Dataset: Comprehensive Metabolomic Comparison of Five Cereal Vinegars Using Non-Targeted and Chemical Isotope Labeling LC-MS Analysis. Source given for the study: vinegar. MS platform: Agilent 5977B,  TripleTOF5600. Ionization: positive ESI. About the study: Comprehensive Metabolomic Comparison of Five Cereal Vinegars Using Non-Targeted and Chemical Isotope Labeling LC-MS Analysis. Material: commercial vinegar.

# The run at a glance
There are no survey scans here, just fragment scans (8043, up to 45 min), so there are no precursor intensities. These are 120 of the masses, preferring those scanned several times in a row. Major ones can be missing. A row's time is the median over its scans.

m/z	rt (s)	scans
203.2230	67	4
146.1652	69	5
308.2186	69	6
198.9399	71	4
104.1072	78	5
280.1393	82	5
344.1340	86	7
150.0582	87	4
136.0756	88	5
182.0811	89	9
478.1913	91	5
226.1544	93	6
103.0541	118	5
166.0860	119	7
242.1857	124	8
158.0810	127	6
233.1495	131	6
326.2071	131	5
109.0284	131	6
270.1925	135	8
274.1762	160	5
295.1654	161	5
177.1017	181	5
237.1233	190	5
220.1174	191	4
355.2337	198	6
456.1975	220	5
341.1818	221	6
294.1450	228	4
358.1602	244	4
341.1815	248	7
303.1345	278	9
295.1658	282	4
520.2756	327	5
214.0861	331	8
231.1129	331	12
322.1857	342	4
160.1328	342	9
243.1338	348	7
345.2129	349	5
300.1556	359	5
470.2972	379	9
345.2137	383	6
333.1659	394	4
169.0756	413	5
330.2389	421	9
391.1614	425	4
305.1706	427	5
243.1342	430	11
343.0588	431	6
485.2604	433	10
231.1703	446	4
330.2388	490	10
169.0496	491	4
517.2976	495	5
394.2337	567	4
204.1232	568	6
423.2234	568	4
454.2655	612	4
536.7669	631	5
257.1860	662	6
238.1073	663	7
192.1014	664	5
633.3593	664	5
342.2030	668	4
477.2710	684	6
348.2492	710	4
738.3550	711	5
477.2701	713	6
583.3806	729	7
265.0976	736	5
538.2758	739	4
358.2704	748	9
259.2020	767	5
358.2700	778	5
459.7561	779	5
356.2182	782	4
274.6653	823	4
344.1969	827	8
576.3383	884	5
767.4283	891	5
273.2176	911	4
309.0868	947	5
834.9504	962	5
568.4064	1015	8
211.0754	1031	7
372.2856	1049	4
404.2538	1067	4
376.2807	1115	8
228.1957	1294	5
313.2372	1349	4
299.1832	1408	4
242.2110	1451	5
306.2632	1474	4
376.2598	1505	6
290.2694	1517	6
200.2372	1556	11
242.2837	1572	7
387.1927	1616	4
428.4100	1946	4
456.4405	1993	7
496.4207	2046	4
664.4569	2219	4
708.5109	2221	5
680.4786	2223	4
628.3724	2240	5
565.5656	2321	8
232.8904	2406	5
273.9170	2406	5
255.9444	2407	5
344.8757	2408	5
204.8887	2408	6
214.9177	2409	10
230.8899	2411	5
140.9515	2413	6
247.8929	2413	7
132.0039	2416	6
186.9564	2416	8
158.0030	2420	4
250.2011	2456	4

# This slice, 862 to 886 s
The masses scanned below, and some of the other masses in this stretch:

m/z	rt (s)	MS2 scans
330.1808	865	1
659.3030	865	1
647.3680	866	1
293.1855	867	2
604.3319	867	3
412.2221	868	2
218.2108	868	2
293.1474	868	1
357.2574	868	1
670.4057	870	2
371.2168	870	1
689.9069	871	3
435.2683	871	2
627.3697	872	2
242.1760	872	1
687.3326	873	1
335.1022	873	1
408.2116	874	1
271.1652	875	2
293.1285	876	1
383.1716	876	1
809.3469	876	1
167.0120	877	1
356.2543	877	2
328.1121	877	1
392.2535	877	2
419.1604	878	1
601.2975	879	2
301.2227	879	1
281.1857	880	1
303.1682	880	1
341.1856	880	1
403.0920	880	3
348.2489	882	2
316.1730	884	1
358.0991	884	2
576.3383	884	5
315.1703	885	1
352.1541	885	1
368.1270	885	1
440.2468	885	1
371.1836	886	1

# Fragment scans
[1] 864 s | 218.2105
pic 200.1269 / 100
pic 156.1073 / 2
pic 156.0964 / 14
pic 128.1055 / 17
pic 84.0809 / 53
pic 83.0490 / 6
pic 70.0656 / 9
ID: No confident formula. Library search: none.

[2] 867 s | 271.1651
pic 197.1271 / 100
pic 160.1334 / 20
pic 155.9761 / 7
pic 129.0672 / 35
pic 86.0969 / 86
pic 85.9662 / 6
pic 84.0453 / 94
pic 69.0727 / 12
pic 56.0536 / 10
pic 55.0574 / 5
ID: Likely formula C13H22N2O4 ([M+H]+, ion C13H23N2O4+). (p = 0.92). Likely class: Carboxylic acids and derivatives. This scan alone may not settle the call.
Fragment ions: 84.0453 C4H6NO+ (loss of C9H17NO3) | 86.0969 C5H12N+ (loss of C8H11NO4) | 160.1334 C8H18NO2+ (loss of C5H5NO2)

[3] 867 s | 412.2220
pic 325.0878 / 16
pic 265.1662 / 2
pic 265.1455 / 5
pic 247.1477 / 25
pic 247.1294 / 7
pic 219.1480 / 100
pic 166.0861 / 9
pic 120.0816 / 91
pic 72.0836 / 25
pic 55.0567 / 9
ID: Likely formula C23H29N3O4 ([M+H]+, ion C23H30N3O4+). (p = 0.99).
Fragment ions: 120.0816 C8H10N+ | 166.0861 C9H12NO2+ | 247.1477 C19H19+ (loss of C4H11N3O4)

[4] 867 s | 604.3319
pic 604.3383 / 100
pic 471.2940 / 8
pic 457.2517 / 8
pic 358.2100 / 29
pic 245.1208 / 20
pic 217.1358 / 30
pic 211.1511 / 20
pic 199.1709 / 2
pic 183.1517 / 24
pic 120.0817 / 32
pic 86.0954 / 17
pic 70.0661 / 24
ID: [M+H]+ of C30H45N5O8; a weak lead is CC(C)CC(N)C(=O)N1CCCC1C(=O)NC(CC(=O)O)C(=O)NC(CC(C)C)C(=O)NC(Cc1ccccc1)C(=O)O or something close to it. (p = 0.51).
Fragment ions: 70.0661 C4H8N+ | 120.0817 C8H10N+ | 245.1208 C18H15N+• | 358.2100 C15H28N5O5+ | 457.2517 C29H33N2O3+ | 604.3383 C30H46N5O8+ precursor
Candidates for C30H45N5O8 [M+H]+, with the chance of each: CC(C)CC(N)C(=O)N1CCCC1C(=O)NC(CC(=O)O)C(=O)NC(CC(C)C)C(=O)NC(Cc1ccccc1)C(=O)O: 0.20 | CC(C)CC(NC(=O)C1CCCN1C(=O)C(N)CCC(=O)O)C(=O)NC(Cc1ccccc1)C(=O)NC(C(=O)O)C(C)C: 0.07 | CCC(C)C(NC(=O)C(Cc1ccccc1)NC(=O)C1CCCN1C(=O)C(N)CC(C)C)C(=O)NC(CC(=O)O)C(=O)O (in silico): 0.04 | CCC(C)C(NC(=O)C(CC(C)C)NC(=O)C1CCCN1C(=O)C(N)Cc1ccccc1)C(=O)NC(CC(=O)O)C(=O)O (in silico): 0.03 | not listed: 0.66

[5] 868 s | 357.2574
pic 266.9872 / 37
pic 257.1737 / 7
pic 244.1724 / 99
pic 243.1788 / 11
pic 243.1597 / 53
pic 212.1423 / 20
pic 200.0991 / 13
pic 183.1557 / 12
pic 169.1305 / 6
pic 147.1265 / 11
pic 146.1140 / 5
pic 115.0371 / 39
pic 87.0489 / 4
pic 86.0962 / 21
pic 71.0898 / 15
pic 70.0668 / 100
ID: Ion formula probably C18H34N3O4+. The selected precursor is its M+1 isotope peak.

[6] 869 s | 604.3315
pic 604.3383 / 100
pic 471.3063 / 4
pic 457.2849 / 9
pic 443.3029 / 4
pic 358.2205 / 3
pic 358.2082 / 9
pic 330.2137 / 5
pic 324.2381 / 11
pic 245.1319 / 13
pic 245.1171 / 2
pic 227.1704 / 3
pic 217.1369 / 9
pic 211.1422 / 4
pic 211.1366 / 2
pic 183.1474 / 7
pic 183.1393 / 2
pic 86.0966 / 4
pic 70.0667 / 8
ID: [M+H]+ of C30H45N5O8; a weak lead is CC(C)CC(N)C(=O)N1CCCC1C(=O)NC(CC(=O)O)C(=O)NC(CC(C)C)C(=O)NC(Cc1ccccc1)C(=O)O or something close to it. (p = 0.51).
Fragment ions: 86.0966 C5H12N+ | 183.1393 C11H19O2+ | 211.1366 C15H17N+• | 211.1422 C9H17N5O+• | 245.1171 C15H17O3+ | 245.1319 C19H17+ | 324.2381 C15H34NO6+ | 330.2137 C14H28N5O4+ | 358.2082 C15H28N5O5+ | 358.2205 C13H32N3O8+ | 471.3063 C24H43N2O7+ (loss of C6H3N3O) | 604.3383 C30H46N5O8+ precursor
Candidates for C30H45N5O8 [M+H]+, with the chance of each: CC(C)CC(N)C(=O)N1CCCC1C(=O)NC(CC(=O)O)C(=O)NC(CC(C)C)C(=O)NC(Cc1ccccc1)C(=O)O: 0.14 | CCC(C)C(NC(=O)C(Cc1ccccc1)NC(=O)C1CCCN1C(=O)C(N)CC(C)C)C(=O)NC(CC(=O)O)C(=O)O (in silico): 0.07 | CC(C)CC(NC(=O)C(Cc1ccccc1)NC(=O)C1CCCN1C(=O)C(N)C(C)C)C(=O)NC(CCC(=O)O)C(=O)O: 0.05 | CCC(C)C(NC(=O)C(CC(C)C)NC(=O)C1CCCN1C(=O)C(N)Cc1ccccc1)C(=O)NC(CC(=O)O)C(=O)O (in silico): 0.04 | not listed: 0.70

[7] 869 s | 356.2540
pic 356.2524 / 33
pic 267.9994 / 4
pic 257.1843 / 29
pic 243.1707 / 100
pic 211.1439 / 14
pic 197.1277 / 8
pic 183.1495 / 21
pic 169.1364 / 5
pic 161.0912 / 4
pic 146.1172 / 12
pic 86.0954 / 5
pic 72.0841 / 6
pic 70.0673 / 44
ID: Likely formula C18H33N3O4 ([M+H]+, ion C18H34N3O4+). (p = 0.95).
Fragment ions: 146.1172 C7H16NO2+ | 183.1495 C10H19N2O+ (loss of C8H15NO3) | 197.1277 C10H17N2O2+ (loss of C8H17NO2) | 211.1439 C11H19N2O2+ (loss of C7H15NO2) | 243.1707 C12H23N2O3+ (loss of C6H11NO) | 356.2524 C18H34N3O4+ precursor

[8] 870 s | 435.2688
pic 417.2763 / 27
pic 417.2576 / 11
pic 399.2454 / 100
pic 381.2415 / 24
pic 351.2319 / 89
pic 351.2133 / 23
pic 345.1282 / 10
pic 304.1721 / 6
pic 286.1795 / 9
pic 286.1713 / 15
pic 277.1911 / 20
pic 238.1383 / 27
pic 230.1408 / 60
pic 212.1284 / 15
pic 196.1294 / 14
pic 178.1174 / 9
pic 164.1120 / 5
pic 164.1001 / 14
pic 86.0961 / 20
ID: Small ions: 86.0961 C5H12N+. Ranked ion formulas (unconfirmed): C24H39N2O3S+ 0.11. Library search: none.

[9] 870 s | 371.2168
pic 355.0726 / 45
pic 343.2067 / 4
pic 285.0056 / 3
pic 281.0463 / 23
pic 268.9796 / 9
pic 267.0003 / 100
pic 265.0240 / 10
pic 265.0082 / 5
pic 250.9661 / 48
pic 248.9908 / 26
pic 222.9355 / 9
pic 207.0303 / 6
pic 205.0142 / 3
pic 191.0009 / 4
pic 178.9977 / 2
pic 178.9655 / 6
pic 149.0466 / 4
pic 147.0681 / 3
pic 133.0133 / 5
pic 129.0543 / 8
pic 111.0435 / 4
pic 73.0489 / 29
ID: Reads as siloxane background ion. (p = 0.95)

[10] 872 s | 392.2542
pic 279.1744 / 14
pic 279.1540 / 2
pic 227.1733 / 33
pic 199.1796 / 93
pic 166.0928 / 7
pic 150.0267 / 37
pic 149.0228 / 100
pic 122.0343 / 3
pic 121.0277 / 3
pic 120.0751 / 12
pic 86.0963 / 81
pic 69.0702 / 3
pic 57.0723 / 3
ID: [M+H]+ of C21H33N3O4; a weak lead is Leu-Leu-Phe, CC(C)CC(N)C(=O)NC(CC(C)C)C(=O)NC(Cc1ccccc1)C(=O)O or something close to it. (p = 0.52). Likely class: Polypeptides. This scan alone may not settle the call.
Fragment ions: 86.0963 C5H12N+ | 149.0228 C8H5O3+ | 279.1744 C20H23O+
Candidates for C21H33N3O4 [M+H]+, with the chance of each: Leu-Leu-Phe, CC(C)CC(N)C(=O)NC(CC(C)C)C(=O)NC(Cc1ccccc1)C(=O)O: 0.19 | Ile-Leu-Phe, CCC(C)C(N)C(=O)NC(CC(C)C)C(=O)NC(Cc1ccccc1)C(=O)O: 0.05 | Leu-Ile-Phe, CCC(C)C(NC(=O)C(N)CC(C)C)C(=O)NC(Cc1ccccc1)C(=O)O: 0.04 | Ile-Ile-Phe, CCC(C)C(N)C(=O)NC(C(=O)NC(Cc1ccccc1)C(=O)O)C(C)CC: 0.03 | not listed: 0.69

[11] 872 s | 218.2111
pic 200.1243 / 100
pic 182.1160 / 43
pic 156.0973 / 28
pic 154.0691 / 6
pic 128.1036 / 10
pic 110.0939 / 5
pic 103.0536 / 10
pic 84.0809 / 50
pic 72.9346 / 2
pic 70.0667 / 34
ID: No confident formula. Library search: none.

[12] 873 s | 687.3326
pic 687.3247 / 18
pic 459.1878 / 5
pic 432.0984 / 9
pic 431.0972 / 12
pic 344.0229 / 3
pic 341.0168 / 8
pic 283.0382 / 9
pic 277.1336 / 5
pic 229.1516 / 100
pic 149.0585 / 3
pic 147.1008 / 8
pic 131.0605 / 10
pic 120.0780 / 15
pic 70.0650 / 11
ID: Small ions: 131.0605 C8H7N2+, 70.0650 C4H8N+. No confident formula. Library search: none.

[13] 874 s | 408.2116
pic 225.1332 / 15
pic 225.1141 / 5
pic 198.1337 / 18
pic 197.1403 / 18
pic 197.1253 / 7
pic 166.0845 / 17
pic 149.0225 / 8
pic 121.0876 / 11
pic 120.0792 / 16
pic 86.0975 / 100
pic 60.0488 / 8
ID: Likely formula C20H29N3O6 ([M+H]+, ion C20H30N3O6+). (p = 0.74).
Fragment ions: 86.0975 C5H12N+ | 225.1332 C9H21O6+ (loss of C11H9N3)
Candidates for C20H29N3O6 [M+H]+, with the chance of each: Leu-Glu-Phe, CC(C)CC(N)C(=O)NC(CCC(=O)O)C(=O)NC(Cc1ccccc1)C(=O)O: 0.20 | Ile-Glu-Phe, CCC(C)C(N)C(=O)NC(CCC(=O)O)C(=O)NC(Cc1ccccc1)C(=O)O: 0.04 | not listed: 0.76

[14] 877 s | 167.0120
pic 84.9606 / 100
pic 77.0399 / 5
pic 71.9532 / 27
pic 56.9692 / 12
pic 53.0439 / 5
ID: Probably not a sample metabolite as such: calcium adduct ion, CaC5H7N2O2+. (p = 0.75)

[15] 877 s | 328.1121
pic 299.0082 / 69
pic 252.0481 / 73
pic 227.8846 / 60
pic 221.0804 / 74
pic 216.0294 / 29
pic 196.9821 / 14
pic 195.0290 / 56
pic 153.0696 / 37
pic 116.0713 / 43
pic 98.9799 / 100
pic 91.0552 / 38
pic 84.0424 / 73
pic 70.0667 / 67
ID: Small ions: 116.0713 C5H10NO2+, 91.0552 C7H7+. No confident formula. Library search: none.

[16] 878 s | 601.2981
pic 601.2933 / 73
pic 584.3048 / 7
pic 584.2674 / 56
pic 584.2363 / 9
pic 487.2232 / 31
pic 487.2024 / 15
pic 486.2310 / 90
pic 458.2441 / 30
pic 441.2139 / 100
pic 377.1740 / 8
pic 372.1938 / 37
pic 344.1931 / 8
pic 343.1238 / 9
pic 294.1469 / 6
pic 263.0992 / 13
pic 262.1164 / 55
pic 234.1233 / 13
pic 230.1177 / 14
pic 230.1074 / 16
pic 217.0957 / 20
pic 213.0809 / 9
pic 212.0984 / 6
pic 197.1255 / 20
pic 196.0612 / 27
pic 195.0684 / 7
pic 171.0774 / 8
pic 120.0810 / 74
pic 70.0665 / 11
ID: Small ions: 120.0810 C8H10N+. Ranked ion formulas (unconfirmed): C32H40F3N4O4+ 0.09. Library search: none.

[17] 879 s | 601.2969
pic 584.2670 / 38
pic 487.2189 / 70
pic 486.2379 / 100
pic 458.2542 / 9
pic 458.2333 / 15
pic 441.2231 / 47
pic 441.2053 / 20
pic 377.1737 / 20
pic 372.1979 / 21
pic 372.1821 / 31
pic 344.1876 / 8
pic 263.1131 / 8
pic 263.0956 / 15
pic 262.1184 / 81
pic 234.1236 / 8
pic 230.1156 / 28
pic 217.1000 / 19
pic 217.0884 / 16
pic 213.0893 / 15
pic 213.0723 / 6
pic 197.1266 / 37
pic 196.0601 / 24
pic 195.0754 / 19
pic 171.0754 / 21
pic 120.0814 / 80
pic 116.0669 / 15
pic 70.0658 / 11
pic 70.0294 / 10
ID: Small ions: 120.0814 C8H10N+, 70.0658 C4H8N+, 70.0294 C3H4NO+. No confident formula. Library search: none.

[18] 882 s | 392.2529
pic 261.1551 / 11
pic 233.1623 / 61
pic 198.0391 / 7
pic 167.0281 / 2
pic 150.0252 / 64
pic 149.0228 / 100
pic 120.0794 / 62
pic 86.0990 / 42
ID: Ion formula C21H34N3O4+; adduct and structure open. This scan alone may not settle the call.

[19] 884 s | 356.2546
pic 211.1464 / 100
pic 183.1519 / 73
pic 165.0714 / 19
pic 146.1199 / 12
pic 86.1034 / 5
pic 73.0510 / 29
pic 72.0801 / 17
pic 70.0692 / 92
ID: Ion formula C18H34N3O4+; adduct and structure open. This scan alone may not settle the call.

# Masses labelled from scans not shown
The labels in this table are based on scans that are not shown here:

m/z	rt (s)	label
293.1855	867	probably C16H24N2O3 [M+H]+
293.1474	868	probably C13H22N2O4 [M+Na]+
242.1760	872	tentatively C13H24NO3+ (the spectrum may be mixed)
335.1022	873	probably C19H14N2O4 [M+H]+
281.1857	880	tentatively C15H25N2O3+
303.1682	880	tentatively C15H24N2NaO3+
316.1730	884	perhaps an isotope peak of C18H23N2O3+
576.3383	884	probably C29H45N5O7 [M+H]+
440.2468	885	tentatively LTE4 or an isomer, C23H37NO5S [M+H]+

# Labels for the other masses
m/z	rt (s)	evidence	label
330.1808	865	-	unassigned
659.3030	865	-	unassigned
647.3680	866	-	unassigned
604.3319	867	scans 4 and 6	tentatively CC(C)CC(N)C(=O)N1CCCC1C(=O)NC(CC(=O)O)C(=O)NC(CC(C)C)C(=O)NC(Cc1ccccc1)C(=O)O or an isomer, C30H45N5O8 [M+H]+
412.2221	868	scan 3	probably C23H29N3O4 [M+H]+
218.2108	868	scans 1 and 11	unassigned
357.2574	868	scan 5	perhaps an isotope peak of C18H34N3O4+
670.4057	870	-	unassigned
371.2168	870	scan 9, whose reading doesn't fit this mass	unassigned
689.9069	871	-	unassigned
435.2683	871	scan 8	unassigned
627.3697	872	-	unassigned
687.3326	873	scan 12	unassigned
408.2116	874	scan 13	probably C20H29N3O6 [M+H]+
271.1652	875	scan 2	probably C13H22N2O4 [M+H]+
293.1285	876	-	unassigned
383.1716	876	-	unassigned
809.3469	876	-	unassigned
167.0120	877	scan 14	probably a calcium adduct ion
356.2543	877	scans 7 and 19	probably C18H33N3O4 [M+H]+
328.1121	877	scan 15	unassigned
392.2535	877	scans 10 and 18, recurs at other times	tentatively Leu-Leu-Phe or an isomer, C21H33N3O4 [M+H]+ (perhaps background, or a peak's tail)
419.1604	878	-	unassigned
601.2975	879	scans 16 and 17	unassigned
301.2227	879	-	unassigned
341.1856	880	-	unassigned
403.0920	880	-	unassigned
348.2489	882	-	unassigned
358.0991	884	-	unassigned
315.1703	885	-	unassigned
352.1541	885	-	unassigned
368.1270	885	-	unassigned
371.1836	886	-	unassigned